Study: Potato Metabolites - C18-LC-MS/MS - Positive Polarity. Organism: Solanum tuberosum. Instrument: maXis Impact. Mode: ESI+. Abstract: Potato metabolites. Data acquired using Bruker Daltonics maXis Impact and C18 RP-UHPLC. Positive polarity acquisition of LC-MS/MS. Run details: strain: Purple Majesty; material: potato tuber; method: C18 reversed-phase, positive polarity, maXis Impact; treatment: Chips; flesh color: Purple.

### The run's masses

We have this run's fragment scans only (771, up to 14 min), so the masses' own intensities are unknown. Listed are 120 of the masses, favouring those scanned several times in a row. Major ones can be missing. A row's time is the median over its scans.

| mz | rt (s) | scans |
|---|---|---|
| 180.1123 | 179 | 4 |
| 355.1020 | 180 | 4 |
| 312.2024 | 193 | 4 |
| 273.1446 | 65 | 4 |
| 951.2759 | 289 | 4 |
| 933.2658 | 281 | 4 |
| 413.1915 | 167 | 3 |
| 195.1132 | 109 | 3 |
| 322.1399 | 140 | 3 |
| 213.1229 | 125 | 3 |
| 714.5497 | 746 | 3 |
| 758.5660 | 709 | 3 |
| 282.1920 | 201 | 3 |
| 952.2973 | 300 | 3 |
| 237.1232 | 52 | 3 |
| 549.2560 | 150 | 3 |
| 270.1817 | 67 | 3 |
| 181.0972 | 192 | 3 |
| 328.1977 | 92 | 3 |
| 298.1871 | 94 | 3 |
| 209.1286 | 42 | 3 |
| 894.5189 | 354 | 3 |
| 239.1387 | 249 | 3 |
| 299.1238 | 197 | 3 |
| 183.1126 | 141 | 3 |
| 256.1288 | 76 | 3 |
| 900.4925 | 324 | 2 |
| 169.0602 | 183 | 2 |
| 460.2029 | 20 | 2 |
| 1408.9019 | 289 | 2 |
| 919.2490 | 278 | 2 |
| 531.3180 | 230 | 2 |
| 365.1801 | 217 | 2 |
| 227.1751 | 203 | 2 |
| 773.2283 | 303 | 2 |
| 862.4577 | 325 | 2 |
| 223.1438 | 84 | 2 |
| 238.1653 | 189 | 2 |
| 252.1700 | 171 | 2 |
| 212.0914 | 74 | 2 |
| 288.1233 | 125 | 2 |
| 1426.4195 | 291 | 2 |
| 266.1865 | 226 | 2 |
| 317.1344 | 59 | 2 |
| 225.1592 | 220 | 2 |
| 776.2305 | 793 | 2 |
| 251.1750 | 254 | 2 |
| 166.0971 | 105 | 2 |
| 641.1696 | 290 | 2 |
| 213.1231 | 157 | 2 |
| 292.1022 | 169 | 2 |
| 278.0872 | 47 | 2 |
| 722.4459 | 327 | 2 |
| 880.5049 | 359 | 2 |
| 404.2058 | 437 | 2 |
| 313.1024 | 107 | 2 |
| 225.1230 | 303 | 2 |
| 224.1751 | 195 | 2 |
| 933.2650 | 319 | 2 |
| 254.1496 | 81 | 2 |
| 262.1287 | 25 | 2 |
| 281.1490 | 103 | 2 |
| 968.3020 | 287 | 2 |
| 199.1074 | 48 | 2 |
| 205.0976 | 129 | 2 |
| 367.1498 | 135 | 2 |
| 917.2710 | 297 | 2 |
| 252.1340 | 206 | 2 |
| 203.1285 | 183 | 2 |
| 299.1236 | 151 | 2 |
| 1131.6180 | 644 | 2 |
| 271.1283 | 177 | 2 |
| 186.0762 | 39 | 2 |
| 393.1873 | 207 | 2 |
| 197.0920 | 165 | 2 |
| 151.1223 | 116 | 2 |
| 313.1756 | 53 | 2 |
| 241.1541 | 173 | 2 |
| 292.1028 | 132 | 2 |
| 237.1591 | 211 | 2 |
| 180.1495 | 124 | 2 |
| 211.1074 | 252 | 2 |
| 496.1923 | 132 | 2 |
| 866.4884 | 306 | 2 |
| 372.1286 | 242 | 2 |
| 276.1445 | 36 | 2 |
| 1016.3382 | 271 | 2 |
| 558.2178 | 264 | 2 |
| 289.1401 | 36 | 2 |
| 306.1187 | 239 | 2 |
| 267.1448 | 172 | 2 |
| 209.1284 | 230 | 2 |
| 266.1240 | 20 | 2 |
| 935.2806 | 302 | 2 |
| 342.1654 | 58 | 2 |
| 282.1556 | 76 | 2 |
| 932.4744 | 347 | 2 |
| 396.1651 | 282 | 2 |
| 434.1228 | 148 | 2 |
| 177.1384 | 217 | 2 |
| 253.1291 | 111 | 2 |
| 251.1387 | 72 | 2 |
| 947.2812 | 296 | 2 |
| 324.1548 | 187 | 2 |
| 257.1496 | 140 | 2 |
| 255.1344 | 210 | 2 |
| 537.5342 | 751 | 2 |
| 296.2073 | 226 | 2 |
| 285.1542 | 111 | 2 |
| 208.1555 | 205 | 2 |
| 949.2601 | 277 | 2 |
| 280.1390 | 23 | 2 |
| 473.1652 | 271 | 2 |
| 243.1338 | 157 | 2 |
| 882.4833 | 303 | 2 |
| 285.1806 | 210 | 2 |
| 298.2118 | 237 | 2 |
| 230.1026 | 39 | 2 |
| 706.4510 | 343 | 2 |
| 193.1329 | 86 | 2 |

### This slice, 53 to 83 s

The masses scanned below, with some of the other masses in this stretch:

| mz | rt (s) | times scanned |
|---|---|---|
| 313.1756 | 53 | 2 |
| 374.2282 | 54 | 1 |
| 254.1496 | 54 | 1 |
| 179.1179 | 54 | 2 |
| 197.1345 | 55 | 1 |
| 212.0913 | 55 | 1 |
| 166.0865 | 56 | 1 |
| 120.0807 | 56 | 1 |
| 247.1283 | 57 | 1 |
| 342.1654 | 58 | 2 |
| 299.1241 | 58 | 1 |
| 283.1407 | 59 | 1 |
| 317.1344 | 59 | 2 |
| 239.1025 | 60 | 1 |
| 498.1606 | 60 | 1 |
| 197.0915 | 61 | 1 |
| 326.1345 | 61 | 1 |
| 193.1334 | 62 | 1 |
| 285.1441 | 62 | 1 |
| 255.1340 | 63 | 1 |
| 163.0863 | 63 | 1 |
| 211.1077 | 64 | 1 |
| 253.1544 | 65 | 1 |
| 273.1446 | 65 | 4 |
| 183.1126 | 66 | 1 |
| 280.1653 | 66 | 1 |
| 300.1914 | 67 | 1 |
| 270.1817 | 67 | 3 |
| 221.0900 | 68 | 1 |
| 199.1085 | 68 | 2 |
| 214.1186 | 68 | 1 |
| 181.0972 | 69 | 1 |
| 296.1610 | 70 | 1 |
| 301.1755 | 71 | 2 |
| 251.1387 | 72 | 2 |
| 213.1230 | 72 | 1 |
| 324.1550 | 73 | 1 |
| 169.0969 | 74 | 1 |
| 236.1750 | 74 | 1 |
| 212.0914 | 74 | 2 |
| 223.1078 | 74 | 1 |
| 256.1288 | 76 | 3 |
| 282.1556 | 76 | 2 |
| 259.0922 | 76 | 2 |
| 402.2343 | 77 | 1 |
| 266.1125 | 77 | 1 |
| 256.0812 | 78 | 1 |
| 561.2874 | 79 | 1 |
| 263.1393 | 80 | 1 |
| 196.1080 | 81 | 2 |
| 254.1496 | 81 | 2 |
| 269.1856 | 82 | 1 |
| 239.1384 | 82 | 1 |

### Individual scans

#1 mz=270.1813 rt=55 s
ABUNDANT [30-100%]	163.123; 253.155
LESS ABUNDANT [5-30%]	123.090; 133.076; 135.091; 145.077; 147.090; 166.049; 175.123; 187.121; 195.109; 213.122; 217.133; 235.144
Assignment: Tentative composition C13H24N3O3+.
Peaks:
133.076 = C8H9N2+
135.091 = C8H11N2+ (loss of C5H13NO3)
147.090 = C9H11N2+
163.123 = C10H15N2+ (loss of C3H9NO3)
175.123 = C11H15N2+
187.121 = C12H15N2+
213.122 = C10H17N2O3+ (loss of C3H7N)
217.133 = C13H17N2O+ (loss of 2 H2O + NH3)
235.144 = C13H19N2O2+ (loss of H2O + NH3)
253.155 = C13H21N2O3+ (loss of NH3)

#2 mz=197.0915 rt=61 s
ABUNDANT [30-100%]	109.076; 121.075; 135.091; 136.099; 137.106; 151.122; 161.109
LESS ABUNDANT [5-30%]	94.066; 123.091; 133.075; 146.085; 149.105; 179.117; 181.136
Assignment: Ion C9H13N2O3+, likely [M+H]+ of C9H12N2O3; structure open.

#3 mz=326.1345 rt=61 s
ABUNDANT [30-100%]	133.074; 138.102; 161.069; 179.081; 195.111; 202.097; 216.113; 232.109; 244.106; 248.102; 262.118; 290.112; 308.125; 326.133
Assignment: Ion C14H20N3O6+, likely [M+H]+ of C14H19N3O6; structure open.
Peaks:
138.102 = C7H12N3+ (loss of C7H8O6)
179.081 = C9H11N2O2+ (loss of C5H9NO4)
195.111 = C10H15N2O2+ (loss of C4H5NO4)
202.097 = C11H12N3O+ (loss of C3H8O5)
216.113 = C12H14N3O+ (loss of C2H6O5)
232.109 = C12H14N3O2+ (loss of C2H6O4)
244.106 = C13H14N3O2+
248.102 = C12H14N3O3+ (loss of C2H6O3)
262.118 = C13H16N3O3+ (loss of CH2O2 + H2O)
290.112 = C14H16N3O4+ (loss of 2 H2O)
308.125 = C14H18N3O5+ (loss of H2O)
326.133 = precursor

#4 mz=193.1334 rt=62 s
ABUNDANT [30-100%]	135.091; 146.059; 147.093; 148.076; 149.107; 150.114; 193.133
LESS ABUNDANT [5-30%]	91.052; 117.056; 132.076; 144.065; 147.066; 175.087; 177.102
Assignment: Ion C11H17N2O+, likely [M+H]+ of C11H16N2O; structure open.
Peaks:
117.056 = C8H7N+•
135.091 = C8H11N2+ (loss of C3H6O)
148.076 = C9H10NO+ (loss of C2H7N)
149.107 = C9H13N2+ (loss of C2H4O)
150.114 = C9H14N2+•
177.102 = C10H13N2O+ (loss of CH4)
193.133 = precursor

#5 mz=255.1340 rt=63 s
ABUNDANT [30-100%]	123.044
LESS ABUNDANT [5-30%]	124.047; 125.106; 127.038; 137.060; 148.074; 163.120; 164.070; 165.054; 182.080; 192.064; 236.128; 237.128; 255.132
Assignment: Tentative composition C12H19N2O4+.
Peaks:
123.044 = C7H7O2+ (loss of C5H12N2O2)
125.106 = C7H13N2+ (loss of C5H6O4)
127.038 = C6H7O3+ (loss of C6H12N2O)
137.060 = C8H9O2+ (loss of C4H10N2O2)
148.074 = C9H10NO+ (loss of C3H9NO3)
164.070 = C9H10NO2+ (loss of C3H9NO2)
165.054 = C9H9O3+ (loss of C3H10N2O)
182.080 = C9H12NO3+ (loss of C3H7NO)
192.064 = C10H10NO3+
255.132 = precursor

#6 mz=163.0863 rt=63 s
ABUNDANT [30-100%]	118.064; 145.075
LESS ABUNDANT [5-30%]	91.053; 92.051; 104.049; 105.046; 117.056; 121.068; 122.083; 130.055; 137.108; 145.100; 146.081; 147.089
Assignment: Ion C9H11N2O+, likely [M+H]+ of C9H10N2O; structure open. This scan alone may not settle the call.
Peaks:
91.053 = C7H7+ (loss of C2H4N2O)
104.049 = C7H6N+ (loss of C2H5NO)
105.046 = C6H5N2+ (loss of C3H6O)
118.064 = C8H8N+ (loss of CH3NO)
122.083 = C7H10N2+•
145.075 = C9H9N2+ (loss of H2O)

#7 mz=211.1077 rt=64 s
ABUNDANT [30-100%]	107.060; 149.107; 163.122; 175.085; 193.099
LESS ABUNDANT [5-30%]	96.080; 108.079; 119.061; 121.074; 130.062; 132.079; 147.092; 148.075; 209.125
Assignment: Ion C10H15N2O3+, likely [M+H]+ of C10H14N2O3; structure open.
Peaks:
96.080 = C6H10N+ (loss of C4H5NO3)
107.060 = C6H7N2+ (loss of C4H8O3)
108.079 = C7H10N+ (loss of C3H5NO3)
119.061 = C7H7N2+ (loss of C3H8O3)
132.079 = C9H10N+ (loss of CH5NO3)
147.092 = C9H11N2+ (loss of CH2O2 + H2O)
148.075 = C9H10NO+ (loss of CH5NO2)
149.107 = C9H13N2+ (loss of CH2O3)
175.085 = C10H11N2O+ (loss of 2 H2O)

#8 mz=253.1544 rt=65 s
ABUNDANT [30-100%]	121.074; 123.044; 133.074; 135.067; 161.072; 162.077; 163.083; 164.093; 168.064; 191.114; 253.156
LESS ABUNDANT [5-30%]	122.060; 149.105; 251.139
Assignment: Tentative composition C13H21N2O3+.
Peaks:
122.060 = C7H8NO+ (loss of C6H13NO2)
123.044 = C7H7O2+ (loss of C6H14N2O)
135.067 = C8H9NO+•
162.077 = C9H10N2O+•
168.064 = C8H10NO3+ (loss of C5H11N)
253.156 = precursor

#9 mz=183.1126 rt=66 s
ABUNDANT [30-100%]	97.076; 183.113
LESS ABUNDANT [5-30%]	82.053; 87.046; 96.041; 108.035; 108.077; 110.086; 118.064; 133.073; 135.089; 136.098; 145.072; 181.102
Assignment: Ion C9H15N2O2+, likely [M+H]+ of C9H14N2O2; structure open.

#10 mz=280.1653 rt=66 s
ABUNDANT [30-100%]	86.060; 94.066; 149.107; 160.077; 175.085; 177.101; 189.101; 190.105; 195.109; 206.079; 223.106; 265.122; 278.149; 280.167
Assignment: Ion C14H22N3O3+, likely [M+H]+ of C14H21N3O3; structure open.

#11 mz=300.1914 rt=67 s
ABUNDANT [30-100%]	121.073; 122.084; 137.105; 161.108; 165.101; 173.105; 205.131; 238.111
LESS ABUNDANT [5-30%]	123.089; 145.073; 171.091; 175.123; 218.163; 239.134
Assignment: Ranked ion formulas (unconfirmed): C14H26N3O4+, score 0.09.

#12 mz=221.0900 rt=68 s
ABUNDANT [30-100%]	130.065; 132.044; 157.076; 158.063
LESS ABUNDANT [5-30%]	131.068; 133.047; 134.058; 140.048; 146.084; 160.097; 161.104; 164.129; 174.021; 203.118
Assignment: Tentative composition C9H14N2NaO3+.

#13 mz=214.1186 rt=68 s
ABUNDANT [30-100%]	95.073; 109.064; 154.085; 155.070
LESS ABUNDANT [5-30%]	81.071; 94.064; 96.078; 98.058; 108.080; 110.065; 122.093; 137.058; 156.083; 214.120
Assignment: Ion C9H16N3O3+, likely [M+H]+ of C9H15N3O3; structure open.
Peaks:
81.071 = C6H9+ (loss of C3H7N3O3)
94.064 = C6H8N+ (loss of C3H8N2O3)
108.080 = C7H10N+ (loss of C2H6N2O3)
154.085 = C8H12NO2+ (loss of CH4N2O)
155.070 = C8H11O3+ (loss of CH5N3)
214.120 = precursor

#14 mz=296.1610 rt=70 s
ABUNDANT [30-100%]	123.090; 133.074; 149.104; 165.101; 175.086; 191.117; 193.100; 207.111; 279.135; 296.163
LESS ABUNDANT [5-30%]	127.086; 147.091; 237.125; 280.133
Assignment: Ion C14H22N3O4+, likely [M+H]+ of C14H21N3O4; structure open.
Peaks:
123.090 = C7H11N2+ (loss of C7H11NO4)
127.086 = C6H11N2O+ (loss of C8H11NO3)
147.091 = C9H11N2+ (loss of C5H11NO4)
165.101 = C9H13N2O+ (loss of C5H9NO3)
175.086 = C10H11N2O+ (loss of C4H11NO3)
191.117 = C11H15N2O+ (loss of C3H7NO3)
207.111 = C11H15N2O2+ (loss of C3H7NO2)
237.125 = C12H17N2O3+ (loss of C2H5NO)
279.135 = C14H19N2O4+ (loss of NH3)
296.163 = precursor

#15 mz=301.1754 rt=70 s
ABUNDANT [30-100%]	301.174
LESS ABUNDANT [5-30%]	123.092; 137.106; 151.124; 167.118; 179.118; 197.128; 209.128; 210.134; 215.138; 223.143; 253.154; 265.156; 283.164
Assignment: Ion C14H25N2O5+; neutral C14H24N2O5, RDBE 4; structure open.
Peaks:
123.092 = C7H11N2+ (loss of C7H14O5)
137.106 = C8H13N2+ (loss of C6H12O5)
151.124 = C9H15N2+ (loss of C5H10O5)
167.118 = C9H15N2O+ (loss of C5H10O4)
179.118 = C10H15N2O+ (loss of C4H10O4)
197.128 = C10H17N2O2+ (loss of C4H8O3)
209.128 = C11H17N2O2+ (loss of C3H8O3)
210.134 = C8H20NO5+ (loss of C6H5N)
215.138 = C10H19N2O3+ (loss of C4H6O2)
223.143 = C12H19N2O2+ (loss of C2H6O3)
253.154 = C13H21N2O3+ (loss of CH4O2)
265.156 = C14H21N2O3+ (loss of 2 H2O)
283.164 = C14H23N2O4+ (loss of H2O)
301.174 = precursor

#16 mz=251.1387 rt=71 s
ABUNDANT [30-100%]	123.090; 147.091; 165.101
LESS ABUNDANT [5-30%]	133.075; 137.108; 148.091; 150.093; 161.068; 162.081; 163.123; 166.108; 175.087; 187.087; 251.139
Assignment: Tentative composition C13H19N2O3+.
Peaks:
133.075 = C8H9N2+ (loss of C5H10O3)
137.108 = C8H13N2+ (loss of C5H6O3)
147.091 = C9H11N2+ (loss of C4H8O3)
163.123 = C10H15N2+ (loss of C3H4O3)
165.101 = C9H13N2O+ (loss of C4H6O2)
175.087 = C10H11N2O+ (loss of C3H8O2)
187.087 = C11H11N2O+
251.139 = precursor

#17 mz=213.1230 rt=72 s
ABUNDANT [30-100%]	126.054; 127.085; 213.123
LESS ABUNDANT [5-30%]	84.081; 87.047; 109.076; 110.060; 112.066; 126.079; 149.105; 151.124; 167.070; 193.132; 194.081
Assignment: Ion C10H17N2O3+, likely [M+H]+ of C10H16N2O3; structure open.
Peaks:
84.081 = C5H10N+ (loss of C5H7NO3)
109.076 = C6H9N2+ (loss of C4H8O3)
110.060 = C6H8NO+ (loss of C4H9NO2)
126.054 = C6H8NO2+ (loss of C4H9NO)
167.070 = C9H11O3+ (loss of CH6N2)
213.123 = precursor

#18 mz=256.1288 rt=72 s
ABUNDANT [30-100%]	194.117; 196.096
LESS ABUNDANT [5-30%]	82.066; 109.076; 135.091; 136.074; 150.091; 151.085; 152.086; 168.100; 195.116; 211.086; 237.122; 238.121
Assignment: Tentative composition C11H18N3O4+.

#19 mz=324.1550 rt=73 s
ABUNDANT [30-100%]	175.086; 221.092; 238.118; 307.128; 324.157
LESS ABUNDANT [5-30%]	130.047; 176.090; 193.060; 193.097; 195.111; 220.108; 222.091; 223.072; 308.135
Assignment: Tentative composition C15H22N3O5+.
Peaks:
175.086 = C10H11N2O+ (loss of C5H11NO4)
193.060 = C9H9N2O3+ (loss of C6H13NO2)
193.097 = C10H13N2O2+ (loss of C5H9NO3)
220.108 = C11H14N3O2+ (loss of C4H8O3)
221.092 = C11H13N2O3+ (loss of C4H9NO2)
223.072 = C10H11N2O4+ (loss of C5H11NO)
238.118 = C11H16N3O3+ (loss of C4H6O2)
307.128 = C15H19N2O5+ (loss of NH3)
308.135 = C15H20N2O5+•
324.157 = precursor

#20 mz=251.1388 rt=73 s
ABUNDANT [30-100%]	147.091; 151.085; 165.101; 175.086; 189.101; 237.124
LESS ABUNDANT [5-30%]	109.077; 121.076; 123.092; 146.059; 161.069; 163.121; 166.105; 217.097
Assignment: Tentative composition C13H19N2O3+.
Peaks:
121.076 = C7H9N2+ (loss of C6H10O3)
123.092 = C7H11N2+ (loss of C6H8O3)
146.059 = C9H8NO+ (loss of C4H11NO2)
147.091 = C9H11N2+ (loss of C4H8O3)
151.085 = C8H11N2O+ (loss of C5H8O2)
165.101 = C9H13N2O+ (loss of C4H6O2)
175.086 = C10H11N2O+ (loss of C3H8O2)
189.101 = C11H13N2O+ (loss of C2H6O2)
217.097 = C12H13N2O2+
237.124 = C12H17N2O3+ (loss of CH2)

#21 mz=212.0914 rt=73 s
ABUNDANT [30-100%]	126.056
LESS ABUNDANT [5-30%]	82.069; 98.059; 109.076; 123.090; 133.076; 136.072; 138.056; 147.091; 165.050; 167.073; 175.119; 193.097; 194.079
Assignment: Composition C10H14NO4+; not identified further. Some main peaks are unassigned, so the spectrum may be mixed.

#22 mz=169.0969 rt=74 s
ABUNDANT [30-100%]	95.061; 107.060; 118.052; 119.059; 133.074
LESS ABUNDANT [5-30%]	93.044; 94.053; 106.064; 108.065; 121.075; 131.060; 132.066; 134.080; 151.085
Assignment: Ion C8H13N2O2+, likely [M+H]+ of C8H12N2O2; structure open. Likely class: Diazines.
Peaks:
93.044 = C5H5N2+ (loss of C3H8O2)
94.053 = C5H6N2+•
95.061 = C5H7N2+ (loss of C3H6O2)
106.064 = C7H8N+ (loss of CH5NO2)
107.060 = C6H7N2+ (loss of C2H6O2)
118.052 = C7H6N2+•
119.059 = C7H7N2+
121.075 = C7H9N2+ (loss of CH4O2)
151.085 = C8H11N2O+ (loss of H2O)

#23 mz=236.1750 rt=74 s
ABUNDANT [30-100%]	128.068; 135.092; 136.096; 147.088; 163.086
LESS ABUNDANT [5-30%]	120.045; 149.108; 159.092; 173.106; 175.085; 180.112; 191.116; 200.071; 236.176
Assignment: [M+H]+ of C13H21N3O; best candidate, uncertain: Procainamide, CCN(CC)CCNC(=O)c1ccc(N)cc1.

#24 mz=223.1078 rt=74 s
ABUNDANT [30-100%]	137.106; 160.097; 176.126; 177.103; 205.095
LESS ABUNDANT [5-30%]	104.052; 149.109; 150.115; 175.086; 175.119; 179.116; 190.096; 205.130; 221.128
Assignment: Ion C11H15N2O3+, likely [M+H]+ of C11H14N2O3; structure open.

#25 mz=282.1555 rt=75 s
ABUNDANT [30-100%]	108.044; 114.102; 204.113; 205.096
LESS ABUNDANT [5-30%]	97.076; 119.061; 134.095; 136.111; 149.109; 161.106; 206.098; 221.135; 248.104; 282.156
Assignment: Ranked ion formulas (unconfirmed): C12H20N5O3+, score 0.19. Small ions: 136.111 C9H14N+, 97.076 C5H9N2+.

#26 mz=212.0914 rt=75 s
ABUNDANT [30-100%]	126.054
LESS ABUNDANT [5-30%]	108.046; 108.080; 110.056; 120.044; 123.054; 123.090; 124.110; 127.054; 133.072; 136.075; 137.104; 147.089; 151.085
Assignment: Tentative composition C10H14NO4+.

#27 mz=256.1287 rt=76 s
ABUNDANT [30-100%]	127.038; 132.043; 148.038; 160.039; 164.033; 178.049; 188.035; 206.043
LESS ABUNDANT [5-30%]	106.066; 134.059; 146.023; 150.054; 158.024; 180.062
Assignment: Tentative composition C11H18N3O4+.
Peaks:
106.066 = C7H8N+ (loss of C4H10N2O4)
127.038 = C6H7O3+ (loss of C5H11N3O)
132.043 = C8H6NO+
134.059 = C8H8NO+ (loss of C3H10N2O3)
148.038 = C8H6NO2+
150.054 = C8H8NO2+ (loss of C3H10N2O2)
160.039 = C9H6NO2+
164.033 = C8H6NO3+
178.049 = C9H8NO3+

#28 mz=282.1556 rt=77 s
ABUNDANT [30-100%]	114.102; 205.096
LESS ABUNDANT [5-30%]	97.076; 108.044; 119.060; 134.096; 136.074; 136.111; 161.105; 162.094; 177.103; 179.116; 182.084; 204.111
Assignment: Ranked ion formulas (unconfirmed): C12H20N5O3+, score 0.11. Small ions: 134.096 C9H12N+, 114.102 C5H12N3+, 97.076 C5H9N2+.

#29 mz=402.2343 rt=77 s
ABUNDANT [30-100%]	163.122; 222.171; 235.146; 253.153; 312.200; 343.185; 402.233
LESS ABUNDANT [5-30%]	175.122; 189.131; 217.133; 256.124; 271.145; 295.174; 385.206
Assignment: Ion C17H32N5O6+, likely [M+H]+ of C17H31N5O6; structure open.
Peaks:
163.122 = C10H15N2+
175.122 = C11H15N2+
217.133 = C13H17N2O+
222.171 = C11H20N5+ (loss of C6H12O6)
253.153 = C13H21N2O3+ (loss of C4H11N3O3)
256.124 = C6H18N5O6+ (loss of C11H14)
271.145 = C16H19N2O2+
295.174 = C14H23N4O3+ (loss of C3H9NO3)
343.185 = C16H27N2O6+ (loss of CH5N3)
385.206 = C17H29N4O6+ (loss of NH3)
402.233 = precursor

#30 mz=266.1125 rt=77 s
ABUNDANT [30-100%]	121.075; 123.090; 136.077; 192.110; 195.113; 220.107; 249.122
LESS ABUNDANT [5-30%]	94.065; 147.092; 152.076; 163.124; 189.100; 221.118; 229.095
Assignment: Ranked ion formulas (unconfirmed): C12H16N3O4+, score 0.47. Mass differences fit CH2O2 to 220.107. Small ions: 94.065 C6H8N+.

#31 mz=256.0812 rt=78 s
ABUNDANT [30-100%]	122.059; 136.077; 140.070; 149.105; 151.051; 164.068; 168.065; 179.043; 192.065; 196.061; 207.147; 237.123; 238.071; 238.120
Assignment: Ion C11H14NO6+, likely [M+H]+ of C11H13NO6; structure open.

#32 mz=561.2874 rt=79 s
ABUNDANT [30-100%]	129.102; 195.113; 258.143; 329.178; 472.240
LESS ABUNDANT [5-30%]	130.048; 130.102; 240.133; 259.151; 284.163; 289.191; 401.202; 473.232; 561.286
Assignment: No annotation.

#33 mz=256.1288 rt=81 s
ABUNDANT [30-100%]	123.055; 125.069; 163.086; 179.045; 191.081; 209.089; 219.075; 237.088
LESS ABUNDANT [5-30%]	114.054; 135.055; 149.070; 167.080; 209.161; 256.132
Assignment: Tentative composition C11H18N3O4+.
Peaks:
114.054 = C5H8NO2+ (loss of C6H10N2O2)
123.055 = C6H7N2O+ (loss of C5H11NO3)
135.055 = C7H7N2O+ (loss of C4H11NO3)
149.070 = C8H9N2O+ (loss of C3H9NO3)
163.086 = C9H11N2O+ (loss of C2H7NO3)
167.080 = C8H11N2O2+ (loss of C3H7NO2)
179.045 = C8H7N2O3+
191.081 = C10H11N2O2+

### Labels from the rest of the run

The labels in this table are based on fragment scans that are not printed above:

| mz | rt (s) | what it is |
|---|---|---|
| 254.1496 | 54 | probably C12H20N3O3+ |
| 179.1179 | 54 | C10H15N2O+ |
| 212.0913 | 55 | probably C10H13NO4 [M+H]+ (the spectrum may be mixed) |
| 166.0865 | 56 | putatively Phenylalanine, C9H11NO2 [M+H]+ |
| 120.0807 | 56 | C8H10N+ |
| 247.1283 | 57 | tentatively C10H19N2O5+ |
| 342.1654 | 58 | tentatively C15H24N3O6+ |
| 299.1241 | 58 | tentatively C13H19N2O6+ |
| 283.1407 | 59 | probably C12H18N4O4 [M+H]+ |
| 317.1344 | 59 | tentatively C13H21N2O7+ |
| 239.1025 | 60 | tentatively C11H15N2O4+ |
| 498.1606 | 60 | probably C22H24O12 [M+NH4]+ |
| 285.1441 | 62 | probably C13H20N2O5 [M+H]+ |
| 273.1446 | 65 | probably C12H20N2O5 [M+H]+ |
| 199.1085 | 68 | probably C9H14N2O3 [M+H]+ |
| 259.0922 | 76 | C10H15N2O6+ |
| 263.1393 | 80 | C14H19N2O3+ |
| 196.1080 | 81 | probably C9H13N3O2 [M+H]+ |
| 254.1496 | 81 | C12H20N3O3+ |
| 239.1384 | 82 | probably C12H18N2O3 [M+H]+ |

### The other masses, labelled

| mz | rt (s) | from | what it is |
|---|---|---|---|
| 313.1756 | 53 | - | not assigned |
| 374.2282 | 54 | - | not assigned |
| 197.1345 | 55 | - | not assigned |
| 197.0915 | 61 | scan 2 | probably C9H12N2O3 [M+H]+ |
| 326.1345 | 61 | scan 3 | probably C14H19N3O6 [M+H]+ |
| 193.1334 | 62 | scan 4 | probably C11H16N2O [M+H]+ |
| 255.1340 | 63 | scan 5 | tentatively C12H19N2O4+ |
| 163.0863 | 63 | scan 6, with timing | probably [M+H-2H2O]+ of the molecule that gives 199.1085 (C9H14N2O3) |
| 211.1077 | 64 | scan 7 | probably C10H14N2O3 [M+H]+ |
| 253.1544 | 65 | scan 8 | tentatively C13H21N2O3+ |
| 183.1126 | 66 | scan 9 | probably C9H14N2O2 [M+H]+ |
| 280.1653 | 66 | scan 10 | probably C14H21N3O3 [M+H]+ |
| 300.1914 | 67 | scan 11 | not assigned |
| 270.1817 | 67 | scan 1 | tentatively C13H24N3O3+ |
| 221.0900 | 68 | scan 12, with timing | probably [M+Na]+ of the molecule that gives 199.1085 (C9H14N2O3) |
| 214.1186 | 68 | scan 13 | probably C9H15N3O3 [M+H]+ |
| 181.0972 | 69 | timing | probably [M+H-H2O]+ of the molecule that gives 199.1085 (C9H14N2O3) |
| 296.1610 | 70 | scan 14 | probably C14H21N3O4 [M+H]+ |
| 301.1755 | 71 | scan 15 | C14H25N2O5+ |
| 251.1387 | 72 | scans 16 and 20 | tentatively C13H19N2O3+ |
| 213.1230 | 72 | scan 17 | probably C10H16N2O3 [M+H]+ |
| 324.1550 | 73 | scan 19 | tentatively C15H22N3O5+ |
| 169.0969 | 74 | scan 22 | probably C8H12N2O2 [M+H]+ |
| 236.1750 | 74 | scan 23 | tentatively Procainamide, C13H21N3O [M+H]+ |
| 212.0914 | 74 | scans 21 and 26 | probably C10H14NO4+ (the spectrum may be mixed) |
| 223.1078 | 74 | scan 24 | probably C11H14N2O3 [M+H]+ |
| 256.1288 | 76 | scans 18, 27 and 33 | tentatively C11H18N3O4+ |
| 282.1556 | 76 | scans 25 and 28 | not assigned |
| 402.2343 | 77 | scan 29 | probably C17H31N5O6 [M+H]+ |
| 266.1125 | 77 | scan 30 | not assigned |
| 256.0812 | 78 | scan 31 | probably C11H13NO6 [M+H]+ |
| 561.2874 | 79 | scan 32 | not assigned |
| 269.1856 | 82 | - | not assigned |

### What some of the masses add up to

- At 68 s, 4 masses probably come from one molecule, C9H14N2O3: 199.1085 [M+H]+, 221.0900 [M+Na]+, 181.0972 [M+H-H2O]+ and 163.0863 [M+H-2H2O]+.